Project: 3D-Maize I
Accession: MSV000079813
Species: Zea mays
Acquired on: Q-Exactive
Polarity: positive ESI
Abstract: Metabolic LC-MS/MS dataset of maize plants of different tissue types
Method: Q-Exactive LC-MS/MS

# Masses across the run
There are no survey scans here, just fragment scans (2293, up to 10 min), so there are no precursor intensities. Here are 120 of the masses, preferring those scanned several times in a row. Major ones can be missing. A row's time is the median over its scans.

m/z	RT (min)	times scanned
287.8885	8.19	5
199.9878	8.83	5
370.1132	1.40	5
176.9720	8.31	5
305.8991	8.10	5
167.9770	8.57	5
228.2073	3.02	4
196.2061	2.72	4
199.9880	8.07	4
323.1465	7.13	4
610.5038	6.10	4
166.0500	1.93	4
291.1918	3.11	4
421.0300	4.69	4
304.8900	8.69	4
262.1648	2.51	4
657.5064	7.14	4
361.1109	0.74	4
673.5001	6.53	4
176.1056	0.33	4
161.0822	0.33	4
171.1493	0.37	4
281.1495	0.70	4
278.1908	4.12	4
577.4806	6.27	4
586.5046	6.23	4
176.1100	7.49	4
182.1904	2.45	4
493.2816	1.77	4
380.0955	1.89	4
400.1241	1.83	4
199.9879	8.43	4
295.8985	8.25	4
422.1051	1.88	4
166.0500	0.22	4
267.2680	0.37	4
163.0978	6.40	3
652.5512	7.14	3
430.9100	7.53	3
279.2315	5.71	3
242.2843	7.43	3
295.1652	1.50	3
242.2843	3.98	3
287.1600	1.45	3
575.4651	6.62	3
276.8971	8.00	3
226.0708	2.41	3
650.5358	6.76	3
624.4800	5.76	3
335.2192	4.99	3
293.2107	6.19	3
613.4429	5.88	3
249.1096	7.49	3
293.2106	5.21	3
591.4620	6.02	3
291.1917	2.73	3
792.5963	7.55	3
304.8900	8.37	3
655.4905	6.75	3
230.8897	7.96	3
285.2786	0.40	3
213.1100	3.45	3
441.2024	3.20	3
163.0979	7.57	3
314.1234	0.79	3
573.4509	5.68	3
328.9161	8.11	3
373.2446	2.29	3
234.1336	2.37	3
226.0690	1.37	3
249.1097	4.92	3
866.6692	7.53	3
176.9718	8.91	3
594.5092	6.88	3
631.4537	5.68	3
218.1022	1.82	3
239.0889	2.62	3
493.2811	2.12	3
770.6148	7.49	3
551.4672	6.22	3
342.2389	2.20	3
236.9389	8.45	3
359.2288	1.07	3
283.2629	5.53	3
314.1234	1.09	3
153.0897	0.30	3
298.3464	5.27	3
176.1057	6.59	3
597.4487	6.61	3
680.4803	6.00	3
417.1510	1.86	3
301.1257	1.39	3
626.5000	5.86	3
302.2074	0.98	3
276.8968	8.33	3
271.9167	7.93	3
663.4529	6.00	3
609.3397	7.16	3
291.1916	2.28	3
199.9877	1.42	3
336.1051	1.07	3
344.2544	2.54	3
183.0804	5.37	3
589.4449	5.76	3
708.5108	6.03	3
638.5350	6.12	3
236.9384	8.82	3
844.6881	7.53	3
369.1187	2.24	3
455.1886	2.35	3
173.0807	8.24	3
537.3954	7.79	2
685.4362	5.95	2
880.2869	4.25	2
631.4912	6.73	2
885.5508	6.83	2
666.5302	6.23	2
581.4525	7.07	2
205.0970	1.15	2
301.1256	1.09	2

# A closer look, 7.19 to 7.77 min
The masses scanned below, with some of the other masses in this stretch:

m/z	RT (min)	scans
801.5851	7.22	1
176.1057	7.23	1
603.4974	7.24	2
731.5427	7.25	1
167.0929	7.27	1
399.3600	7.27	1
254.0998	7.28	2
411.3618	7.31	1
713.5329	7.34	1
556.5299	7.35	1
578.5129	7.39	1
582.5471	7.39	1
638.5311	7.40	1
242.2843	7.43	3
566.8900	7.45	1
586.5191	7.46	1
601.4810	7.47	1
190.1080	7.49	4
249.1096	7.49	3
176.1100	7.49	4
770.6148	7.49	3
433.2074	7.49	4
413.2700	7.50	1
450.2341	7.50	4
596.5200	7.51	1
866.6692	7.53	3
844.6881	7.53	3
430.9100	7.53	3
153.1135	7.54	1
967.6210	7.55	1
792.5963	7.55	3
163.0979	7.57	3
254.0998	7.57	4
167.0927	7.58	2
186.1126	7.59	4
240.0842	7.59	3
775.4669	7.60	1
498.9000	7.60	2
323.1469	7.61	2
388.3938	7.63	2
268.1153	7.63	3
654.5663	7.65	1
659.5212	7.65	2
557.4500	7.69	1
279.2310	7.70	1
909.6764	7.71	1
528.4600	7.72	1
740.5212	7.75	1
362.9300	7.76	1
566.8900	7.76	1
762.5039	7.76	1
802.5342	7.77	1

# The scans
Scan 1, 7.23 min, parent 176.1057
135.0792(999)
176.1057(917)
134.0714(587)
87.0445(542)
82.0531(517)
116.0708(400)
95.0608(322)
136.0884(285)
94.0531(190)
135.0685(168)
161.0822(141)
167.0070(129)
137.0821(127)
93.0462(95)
Small ions: 134.0714 C7H8N3+.

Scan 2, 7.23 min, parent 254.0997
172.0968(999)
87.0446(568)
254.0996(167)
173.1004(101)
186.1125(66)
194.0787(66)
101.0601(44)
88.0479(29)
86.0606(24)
[M+Na]+ of C10H17NO5; best candidate, uncertain: 2-[acetyl(2-acetyloxyethyl)amino]ethyl acetate, CC(=O)OCCN(CCOC(C)=O)C(C)=O. (p = 0.65). Likely class: Carboxylic acids and derivatives.
Assigned peaks: m/z 254.0996 precursor; m/z 194.0787 C8H13NNaO3+ loss of C2H4O2; m/z 186.1125 C9H16NO3+ loss of CHNaO2; m/z 172.0968 C8H14NO3+ loss of C2H3NaO2; m/z 101.0601 C5H9O2+ loss of C5H8NNaO3; m/z 87.0446 C4H7O2+ loss of C6H10NNaO3
Candidates for C10H17NO5 [M+Na]+, with the chance of each: 65% 2-[acetyl(2-acetyloxyethyl)amino]ethyl acetate, CC(=O)OCCN(CCOC(C)=O)C(C)=O; 35% other

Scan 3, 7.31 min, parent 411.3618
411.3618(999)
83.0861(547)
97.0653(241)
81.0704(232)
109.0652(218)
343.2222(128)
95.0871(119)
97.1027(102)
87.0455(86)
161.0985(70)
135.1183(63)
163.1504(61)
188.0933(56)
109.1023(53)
Likely formula C29H46O ([M+H]+, ion C29H47O+). (p = 0.75). Likely class: Steroids and steroid derivatives. A better scan would help confirm this.
Assigned peaks: m/z 411.3618 precursor; m/z 109.1023 C8H13+; m/z 109.0652 C7H9O+; m/z 97.0653 C6H9O+; m/z 83.0861 C6H11+; m/z 81.0704 C6H9+
Candidates for C29H46O [M+H]+, with the chance of each: 36% Stigmasta-4,6-dien-3-one, CCC(CCC(C)C1CCC2C3C=CC4=CC(=O)CCC4(C)C3CCC12C)C(C)C; 6% Stigmasta-3,5-dien-7-one, CCC(CCC(C)C1CCC2C3C(=O)C=C4C=CCCC4(C)C3CCC12C)C(C)C; 3% CCC(CCC(C)C1CCC2C3CC(=O)C4=CC=CCC4(C)C3CCC12C)C(C)C; 55% other

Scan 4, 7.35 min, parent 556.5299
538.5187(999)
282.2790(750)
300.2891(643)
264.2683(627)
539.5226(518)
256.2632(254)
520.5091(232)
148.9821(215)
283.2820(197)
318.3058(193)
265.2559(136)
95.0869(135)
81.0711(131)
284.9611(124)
Composition C34H70NO4+; not identified further.

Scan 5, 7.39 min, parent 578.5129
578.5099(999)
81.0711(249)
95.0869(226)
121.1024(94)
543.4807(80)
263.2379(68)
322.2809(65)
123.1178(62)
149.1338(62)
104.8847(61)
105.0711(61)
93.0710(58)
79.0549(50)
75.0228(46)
Small ions: 123.1178 C9H15+, 79.0549 C6H7+.

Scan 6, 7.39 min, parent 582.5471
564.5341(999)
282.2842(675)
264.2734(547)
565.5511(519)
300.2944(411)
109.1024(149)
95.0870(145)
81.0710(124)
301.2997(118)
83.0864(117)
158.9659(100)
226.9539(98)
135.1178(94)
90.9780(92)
Small ions: 135.1178 C10H15+.

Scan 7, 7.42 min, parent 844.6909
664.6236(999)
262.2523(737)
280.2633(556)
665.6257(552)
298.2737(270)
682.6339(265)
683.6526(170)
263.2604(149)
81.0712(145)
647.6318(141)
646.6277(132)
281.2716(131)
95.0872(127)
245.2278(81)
Tentatively the lipid HexCer 42:1;O4 (C48H93NO10, [M+H]+). (p = 0.59).
Assigned peaks: m/z 682.6339 C42H84NO5+ loss of C6H10O5; m/z 665.6257 C46H81O2+; m/z 664.6236 C42H82NO4+ loss of C6H12O6; m/z 280.2633 C18H34NO+; m/z 245.2278 C18H29+

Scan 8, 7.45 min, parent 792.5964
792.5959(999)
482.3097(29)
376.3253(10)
Best ion formula, uncertain: C44H83NNaO9+. A better scan would help confirm this. (p = 0.75).
Assigned peaks: m/z 792.5959 precursor; m/z 482.3097 C24H45NNaO7+

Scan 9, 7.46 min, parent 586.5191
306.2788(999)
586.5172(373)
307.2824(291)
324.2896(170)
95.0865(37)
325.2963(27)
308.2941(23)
Best ion formula, uncertain: C36H69NNaO3+. Another ion of the same compound would help confirm this. (p = 0.52).
Assigned peaks: m/z 586.5172 precursor; m/z 324.2896 C20H38NO2+; m/z 306.2788 C20H36NO+

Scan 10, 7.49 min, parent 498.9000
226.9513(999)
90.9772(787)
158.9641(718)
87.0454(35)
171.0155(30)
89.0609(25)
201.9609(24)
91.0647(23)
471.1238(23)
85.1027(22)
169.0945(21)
Reads as salt cluster ion. (p = 0.96)

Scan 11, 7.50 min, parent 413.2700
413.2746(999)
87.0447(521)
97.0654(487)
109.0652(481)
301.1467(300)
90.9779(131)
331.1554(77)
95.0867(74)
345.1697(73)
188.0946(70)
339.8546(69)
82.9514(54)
Ranked ion formulas (unconfirmed): C26H37O4+, score 0.14. Small ions: 109.0652 C7H9O+, 97.0654 C6H9O+, 87.0447 C4H7O2+.

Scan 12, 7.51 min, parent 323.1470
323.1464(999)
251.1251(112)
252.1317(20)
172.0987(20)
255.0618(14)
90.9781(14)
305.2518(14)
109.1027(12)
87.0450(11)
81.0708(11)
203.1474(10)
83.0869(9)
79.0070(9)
Best ion formula, uncertain: C15H24NaO6+. A better scan would help confirm this.

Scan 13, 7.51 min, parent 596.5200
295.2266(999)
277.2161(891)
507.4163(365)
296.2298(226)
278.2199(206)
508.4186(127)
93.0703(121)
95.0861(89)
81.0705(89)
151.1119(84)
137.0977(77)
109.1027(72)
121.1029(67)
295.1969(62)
Small ions: 151.1119 C10H15O+, 95.0861 C7H11+, 93.0703 C7H9+, 81.0705 C6H9+.

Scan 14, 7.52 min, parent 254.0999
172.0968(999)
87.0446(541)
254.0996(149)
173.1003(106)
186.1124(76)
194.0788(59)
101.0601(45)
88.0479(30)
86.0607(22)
[M+Na]+ of C10H17NO5; best candidate, uncertain: 2-[acetyl(2-acetyloxyethyl)amino]ethyl acetate, CC(=O)OCCN(CCOC(C)=O)C(C)=O. (p = 0.65). Likely class: Carboxylic acids and derivatives.
Assigned peaks: m/z 254.0996 precursor; m/z 194.0788 C8H13NNaO3+ loss of C2H4O2; m/z 186.1124 C9H16NO3+ loss of CHNaO2; m/z 172.0968 C8H14NO3+ loss of C2H3NaO2; m/z 101.0601 C5H9O2+ loss of C5H8NNaO3; m/z 87.0446 C4H7O2+ loss of C6H10NNaO3
Candidates for C10H17NO5 [M+Na]+, with the chance of each: 65% 2-[acetyl(2-acetyloxyethyl)amino]ethyl acetate, CC(=O)OCCN(CCOC(C)=O)C(C)=O; 35% other

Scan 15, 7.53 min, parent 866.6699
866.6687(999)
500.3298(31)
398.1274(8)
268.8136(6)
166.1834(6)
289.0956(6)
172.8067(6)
Elutes with scan 7, and together they fit one molecule, C48H93NO10, as [M+H]+ there and [M+Na]+ here. So this ion is probably C48H93NNaO10+.

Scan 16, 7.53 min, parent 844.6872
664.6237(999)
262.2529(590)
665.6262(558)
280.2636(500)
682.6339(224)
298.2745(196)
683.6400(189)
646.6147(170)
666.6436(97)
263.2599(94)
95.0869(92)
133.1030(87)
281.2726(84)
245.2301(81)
Tentatively the lipid HexCer 42:1;O4 (C48H93NO10, [M+H]+). (p = 0.60).
Assigned peaks: m/z 682.6339 C42H84NO5+ loss of C6H10O5; m/z 666.6436 C42H84NO4+ loss of C6H10O6; m/z 665.6262 C46H81O2+; m/z 664.6237 C42H82NO4+ loss of C6H12O6; m/z 646.6147 C42H80NO3+ loss of C6H14O7; m/z 298.2745 C18H36NO2+; m/z 280.2636 C18H34NO+; m/z 262.2529 C18H32N+

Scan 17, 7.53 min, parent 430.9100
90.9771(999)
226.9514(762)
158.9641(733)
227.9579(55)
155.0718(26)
Reads as salt cluster ion. (p = 0.80)

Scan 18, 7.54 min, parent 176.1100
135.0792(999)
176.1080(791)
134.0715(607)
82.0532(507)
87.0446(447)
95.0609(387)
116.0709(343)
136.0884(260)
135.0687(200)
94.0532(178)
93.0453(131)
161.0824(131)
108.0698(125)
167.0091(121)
Unassigned.

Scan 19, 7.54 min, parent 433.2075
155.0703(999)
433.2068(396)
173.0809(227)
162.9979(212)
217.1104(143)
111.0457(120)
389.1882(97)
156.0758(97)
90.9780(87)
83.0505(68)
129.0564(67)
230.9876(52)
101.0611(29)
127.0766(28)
Best ion formula, uncertain: C20H33O10+. Another ion of the same compound would help confirm this. (p = 0.71).
Assigned peaks: m/z 433.2068 precursor; m/z 173.0809 C8H13O4+; m/z 155.0703 C8H11O3+

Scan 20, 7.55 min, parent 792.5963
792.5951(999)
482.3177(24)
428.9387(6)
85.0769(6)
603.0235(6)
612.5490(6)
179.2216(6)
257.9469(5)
Best ion formula, uncertain: C44H83NNaO9+. A better scan would help confirm this.

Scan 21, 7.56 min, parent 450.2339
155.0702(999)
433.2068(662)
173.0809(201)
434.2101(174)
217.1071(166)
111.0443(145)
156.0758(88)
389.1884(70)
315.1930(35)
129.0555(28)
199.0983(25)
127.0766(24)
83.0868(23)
[M+NH4]+ of C20H32O10, probably 1,4,7,14,17,20-hexaoxacyclohexacosane-8,13,21,26-tetrone, O=C1CCCCC(=O)OCCOCCOC(=O)CCCCC(=O)OCCOCCO1. (p = 0.73). Likely class: Carboxylic acids and derivatives.
Assigned peaks: m/z 433.2068 C20H33O10+ loss of NH3; m/z 217.1071 C10H17O5+; m/z 173.0809 C8H13O4+; m/z 155.0702 C8H11O3+; m/z 111.0443 C6H7O2+
Candidates for C20H32O10 [M+NH4]+, with the chance of each: 73% 1,4,7,14,17,20-hexaoxacyclohexacosane-8,13,21,26-tetrone, O=C1CCCCC(=O)OCCOCCOC(=O)CCCCC(=O)OCCOCCO1; 27% other

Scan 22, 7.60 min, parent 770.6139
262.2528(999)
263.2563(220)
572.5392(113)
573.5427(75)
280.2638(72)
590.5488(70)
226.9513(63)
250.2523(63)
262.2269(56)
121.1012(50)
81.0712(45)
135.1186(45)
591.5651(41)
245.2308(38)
Lipid HexCer 38:2;O3 (C44H83NO9, [M+H]+); chains and positions are not fixed. A better scan would help confirm this. (p = 0.92).
Assigned peaks: m/z 573.5427 C42H69+; m/z 280.2638 C18H34NO+; m/z 262.2528 C18H32N+; m/z 121.1012 C9H13+

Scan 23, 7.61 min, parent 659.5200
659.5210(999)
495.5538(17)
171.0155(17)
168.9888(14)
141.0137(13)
Best ion formula, uncertain: C39H72NaO6+. Another ion of the same compound would help confirm this.

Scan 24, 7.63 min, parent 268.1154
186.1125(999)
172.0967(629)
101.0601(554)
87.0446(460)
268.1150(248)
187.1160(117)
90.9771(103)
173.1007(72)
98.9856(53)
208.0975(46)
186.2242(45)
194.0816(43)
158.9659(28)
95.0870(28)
Likely formula C11H19NO5 ([M+Na]+, ion C11H19NNaO5+). (p = 0.84). Likely class: Carboxylic acids and derivatives. Another ion of the same compound would help confirm this.
Assigned peaks: m/z 268.1150 precursor; m/z 208.0975 C11H14NO3+; m/z 194.0816 C10H12NO3+; m/z 186.1125 C9H16NO3+ loss of C2H3NaO2; m/z 172.0967 C8H14NO3+ loss of C3H5NaO2; m/z 101.0601 C5H9O2+ loss of C6H10NNaO3; m/z 87.0446 C4H7O2+ loss of C7H12NNaO3

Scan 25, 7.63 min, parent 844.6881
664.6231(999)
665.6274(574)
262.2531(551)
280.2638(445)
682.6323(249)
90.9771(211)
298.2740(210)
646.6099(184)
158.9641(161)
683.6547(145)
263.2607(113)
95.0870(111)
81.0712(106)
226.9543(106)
Tentatively the lipid HexCer 42:1;O4 (C48H93NO10, [M+H]+). (p = 0.60).
Assigned peaks: m/z 683.6547 C43H87O5+ loss of C5H7NO5; m/z 665.6274 C46H81O2+; m/z 664.6231 C42H82NO4+ loss of C6H12O6; m/z 298.2740 C18H36NO2+; m/z 280.2638 C18H34NO+; m/z 262.2531 C18H32N+

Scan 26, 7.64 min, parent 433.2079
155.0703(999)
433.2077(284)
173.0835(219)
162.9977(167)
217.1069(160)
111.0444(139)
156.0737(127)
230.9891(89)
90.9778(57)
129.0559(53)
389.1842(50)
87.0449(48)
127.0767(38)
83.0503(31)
Small ions: 155.0703 C8H11O3+, 111.0444 C6H7O2+.

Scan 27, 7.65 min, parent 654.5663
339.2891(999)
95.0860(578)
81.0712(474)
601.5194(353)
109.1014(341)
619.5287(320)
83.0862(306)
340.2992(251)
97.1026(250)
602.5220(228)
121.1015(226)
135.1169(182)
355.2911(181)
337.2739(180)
Best ion formula, uncertain: C39H76NO6+.
Assigned peaks: m/z 601.5194 C39H69O4+ loss of 2 H2O + NH3; m/z 339.2891 C21H39O3+; m/z 337.2739 C21H37O3+; m/z 135.1169 C10H15+; m/z 121.1015 C9H13+; m/z 109.1014 C8H13+; m/z 95.0860 C7H11+; m/z 83.0862 C6H11+

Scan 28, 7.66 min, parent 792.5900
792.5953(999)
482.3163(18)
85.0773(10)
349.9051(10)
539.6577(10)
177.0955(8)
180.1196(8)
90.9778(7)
Appears at about the same time as scan 22, and together they fit one molecule, C44H83NO9, as [M+H]+ there and [M+Na]+ here. Without that clue: Tentatively the lipid PC 38:4 (C46H84NO8P, [M+H-H2O]+).

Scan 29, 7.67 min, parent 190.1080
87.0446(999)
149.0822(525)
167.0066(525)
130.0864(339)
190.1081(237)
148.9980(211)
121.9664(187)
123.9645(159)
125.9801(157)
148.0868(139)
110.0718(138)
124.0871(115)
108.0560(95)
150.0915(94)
Composition C8H16NO4+; not identified further. (p = 0.95). Likely class: Carboxylic acids and derivatives. A better scan would help confirm this.
Assigned peaks: m/z 190.1081 precursor; m/z 149.0822 C6H13O4+ loss of C2H3N; m/z 130.0864 C6H12NO2+ loss of C2H4O2; m/z 87.0446 C4H7O2+ loss of C4H9NO2

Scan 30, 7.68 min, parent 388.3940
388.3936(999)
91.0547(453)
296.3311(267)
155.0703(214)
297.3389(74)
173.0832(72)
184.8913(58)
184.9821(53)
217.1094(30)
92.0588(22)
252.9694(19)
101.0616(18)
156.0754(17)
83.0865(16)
Small ions: 155.0703 C8H11O3+, 91.0547 C7H7+.

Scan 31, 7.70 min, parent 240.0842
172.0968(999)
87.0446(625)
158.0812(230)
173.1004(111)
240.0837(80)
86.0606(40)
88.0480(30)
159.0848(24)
Likely formula C9H15NO5 ([M+Na]+, ion C9H15NNaO5+). (p = 0.92). Likely class: Carboxylic acids and derivatives. Another ion of the same compound would help confirm this.
Assigned peaks: m/z 240.0837 precursor; m/z 172.0968 C8H14NO3+ loss of CHNaO2; m/z 158.0812 C7H12NO3+ loss of C2H3NaO2; m/z 87.0446 C4H7O2+ loss of C5H8NNaO3

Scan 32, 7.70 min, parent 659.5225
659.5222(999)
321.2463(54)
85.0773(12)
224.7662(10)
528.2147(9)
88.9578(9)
Composition C39H72NaO6+; not identified further. Another ion of the same compound would help confirm this.

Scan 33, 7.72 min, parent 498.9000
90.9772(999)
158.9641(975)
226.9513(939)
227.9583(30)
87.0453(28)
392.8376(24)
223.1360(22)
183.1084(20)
Reads as salt cluster ion. (p = 0.96)

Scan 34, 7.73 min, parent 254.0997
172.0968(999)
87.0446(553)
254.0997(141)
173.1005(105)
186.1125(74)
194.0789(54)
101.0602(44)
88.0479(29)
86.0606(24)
[M+Na]+ of C10H17NO5; best candidate, uncertain: 2-[acetyl(2-acetyloxyethyl)amino]ethyl acetate, CC(=O)OCCN(CCOC(C)=O)C(C)=O. (p = 0.65). Likely class: Carboxylic acids and derivatives.
Assigned peaks: m/z 254.0997 precursor; m/z 194.0789 C8H13NNaO3+ loss of C2H4O2; m/z 186.1125 C9H16NO3+ loss of CHNaO2; m/z 172.0968 C8H14NO3+ loss of C2H3NaO2; m/z 101.0602 C5H9O2+ loss of C5H8NNaO3; m/z 87.0446 C4H7O2+ loss of C6H10NNaO3
Candidates for C10H17NO5 [M+Na]+, with the chance of each: 65% 2-[acetyl(2-acetyloxyethyl)amino]ethyl acetate, CC(=O)OCCN(CCOC(C)=O)C(C)=O; 35% other

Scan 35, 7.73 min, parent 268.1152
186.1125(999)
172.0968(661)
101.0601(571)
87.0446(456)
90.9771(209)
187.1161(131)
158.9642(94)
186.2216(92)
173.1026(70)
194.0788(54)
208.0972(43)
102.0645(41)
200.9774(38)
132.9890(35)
Likely formula C11H19NO5 ([M+Na]+, ion C11H19NNaO5+). Another ion of the same compound would help confirm this. (p = 0.70).
Assigned peaks: m/z 208.0972 C11H14NO3+; m/z 194.0788 C8H13NNaO3+ loss of C3H6O2; m/z 186.1125 C9H16NO3+ loss of C2H3NaO2; m/z 172.0968 C8H14NO3+ loss of C3H5NaO2; m/z 101.0601 C5H9O2+ loss of C6H10NNaO3; m/z 87.0446 C4H7O2+ loss of C7H12NNaO3

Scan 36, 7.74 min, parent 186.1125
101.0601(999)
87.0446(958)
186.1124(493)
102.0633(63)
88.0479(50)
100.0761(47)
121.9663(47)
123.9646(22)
Composition C9H16NO3+; not identified further. (p = 0.99).
Assigned peaks: m/z 186.1124 precursor; m/z 101.0601 C5H9O2+ loss of C4H7NO; m/z 100.0761 C5H10NO+ loss of C4H6O2; m/z 87.0446 C4H7O2+ loss of C5H9NO

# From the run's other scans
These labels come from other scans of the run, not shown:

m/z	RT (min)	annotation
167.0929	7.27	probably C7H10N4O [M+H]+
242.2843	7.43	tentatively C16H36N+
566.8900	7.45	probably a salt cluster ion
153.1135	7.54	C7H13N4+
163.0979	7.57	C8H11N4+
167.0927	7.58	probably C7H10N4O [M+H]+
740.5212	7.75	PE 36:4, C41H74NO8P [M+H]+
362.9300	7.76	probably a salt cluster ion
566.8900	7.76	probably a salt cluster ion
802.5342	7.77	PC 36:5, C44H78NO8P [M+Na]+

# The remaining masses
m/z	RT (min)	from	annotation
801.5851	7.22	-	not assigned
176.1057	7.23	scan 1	not assigned
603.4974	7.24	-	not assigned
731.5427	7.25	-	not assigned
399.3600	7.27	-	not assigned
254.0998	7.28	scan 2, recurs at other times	tentatively 2-[acetyl(2-acetyloxyethyl)amino]ethyl acetate, C10H17NO5 [M+Na]+, usually a lab contaminant (perhaps background, or a peak's tail)
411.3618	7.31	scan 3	probably C29H46O [M+H]+
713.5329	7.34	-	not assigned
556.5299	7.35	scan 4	probably C34H70NO4+
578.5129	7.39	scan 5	not assigned
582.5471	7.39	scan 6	not assigned
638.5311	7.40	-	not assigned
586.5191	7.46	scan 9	tentatively C36H69NNaO3+
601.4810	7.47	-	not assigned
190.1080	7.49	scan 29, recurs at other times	probably C8H16NO4+ (perhaps background, or a peak's tail)
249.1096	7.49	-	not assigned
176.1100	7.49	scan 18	not assigned
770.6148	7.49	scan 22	likely HexCer 38:2;O3, C44H83NO9 [M+H]+
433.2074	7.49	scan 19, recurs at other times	tentatively C20H33O10+ (perhaps background, or a peak's tail)
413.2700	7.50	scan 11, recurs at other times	not assigned (perhaps background, or a peak's tail)
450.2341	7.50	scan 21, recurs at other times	likely 1,4,7,14,17,20-hexaoxacyclohexacosane-8,13,21,26-tetrone, C20H32O10 [M+NH4]+, usually a lab contaminant (perhaps background, or a peak's tail)
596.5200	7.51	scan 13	not assigned
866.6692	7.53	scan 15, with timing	probably [M+Na]+ of the molecule that gives 844.6881 (tentatively HexCer 42:1;O4)
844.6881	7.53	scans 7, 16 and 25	tentatively HexCer 42:1;O4, C48H93NO10 [M+H]+
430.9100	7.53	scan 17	probably a salt cluster ion
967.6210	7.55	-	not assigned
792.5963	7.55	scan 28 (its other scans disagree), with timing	tentatively PC 38:4, C46H84NO8P [M+H-H2O]+, though it may just be [M+Na]+ of the molecule that gives 770.6148 (likely HexCer 38:2;O3)
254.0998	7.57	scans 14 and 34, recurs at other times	tentatively 2-[acetyl(2-acetyloxyethyl)amino]ethyl acetate, C10H17NO5 [M+Na]+, usually a lab contaminant (perhaps background, or a peak's tail)
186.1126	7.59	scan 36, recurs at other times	C9H16NO3+ (perhaps background, or a peak's tail)
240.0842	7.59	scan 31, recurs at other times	probably C9H15NO5 [M+Na]+ (perhaps background, or a peak's tail)
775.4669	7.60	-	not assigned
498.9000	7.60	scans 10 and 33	probably a salt cluster ion
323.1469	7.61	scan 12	tentatively C15H24NaO6+
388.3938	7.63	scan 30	not assigned
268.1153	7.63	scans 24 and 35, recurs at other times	probably C11H19NO5 [M+Na]+ (perhaps background, or a peak's tail)
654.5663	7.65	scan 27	tentatively C39H76NO6+
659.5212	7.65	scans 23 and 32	tentatively C39H72NaO6+
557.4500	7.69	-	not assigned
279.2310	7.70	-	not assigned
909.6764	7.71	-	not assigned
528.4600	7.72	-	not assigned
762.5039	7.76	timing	probably [M+Na]+ of the molecule that gives 740.5212 (PE 36:4)

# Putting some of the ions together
- At 7.53 min, 2 masses probably come from one molecule, tentatively HexCer 42:1;O4 (C48H93NO10): 844.6881 [M+H]+ and 866.6692 [M+Na]+.
- At 7.75 min, 2 masses probably come from one molecule, PE 36:4 (C41H74NO8P): 740.5212 [M+H]+ and 762.5039 [M+Na]+.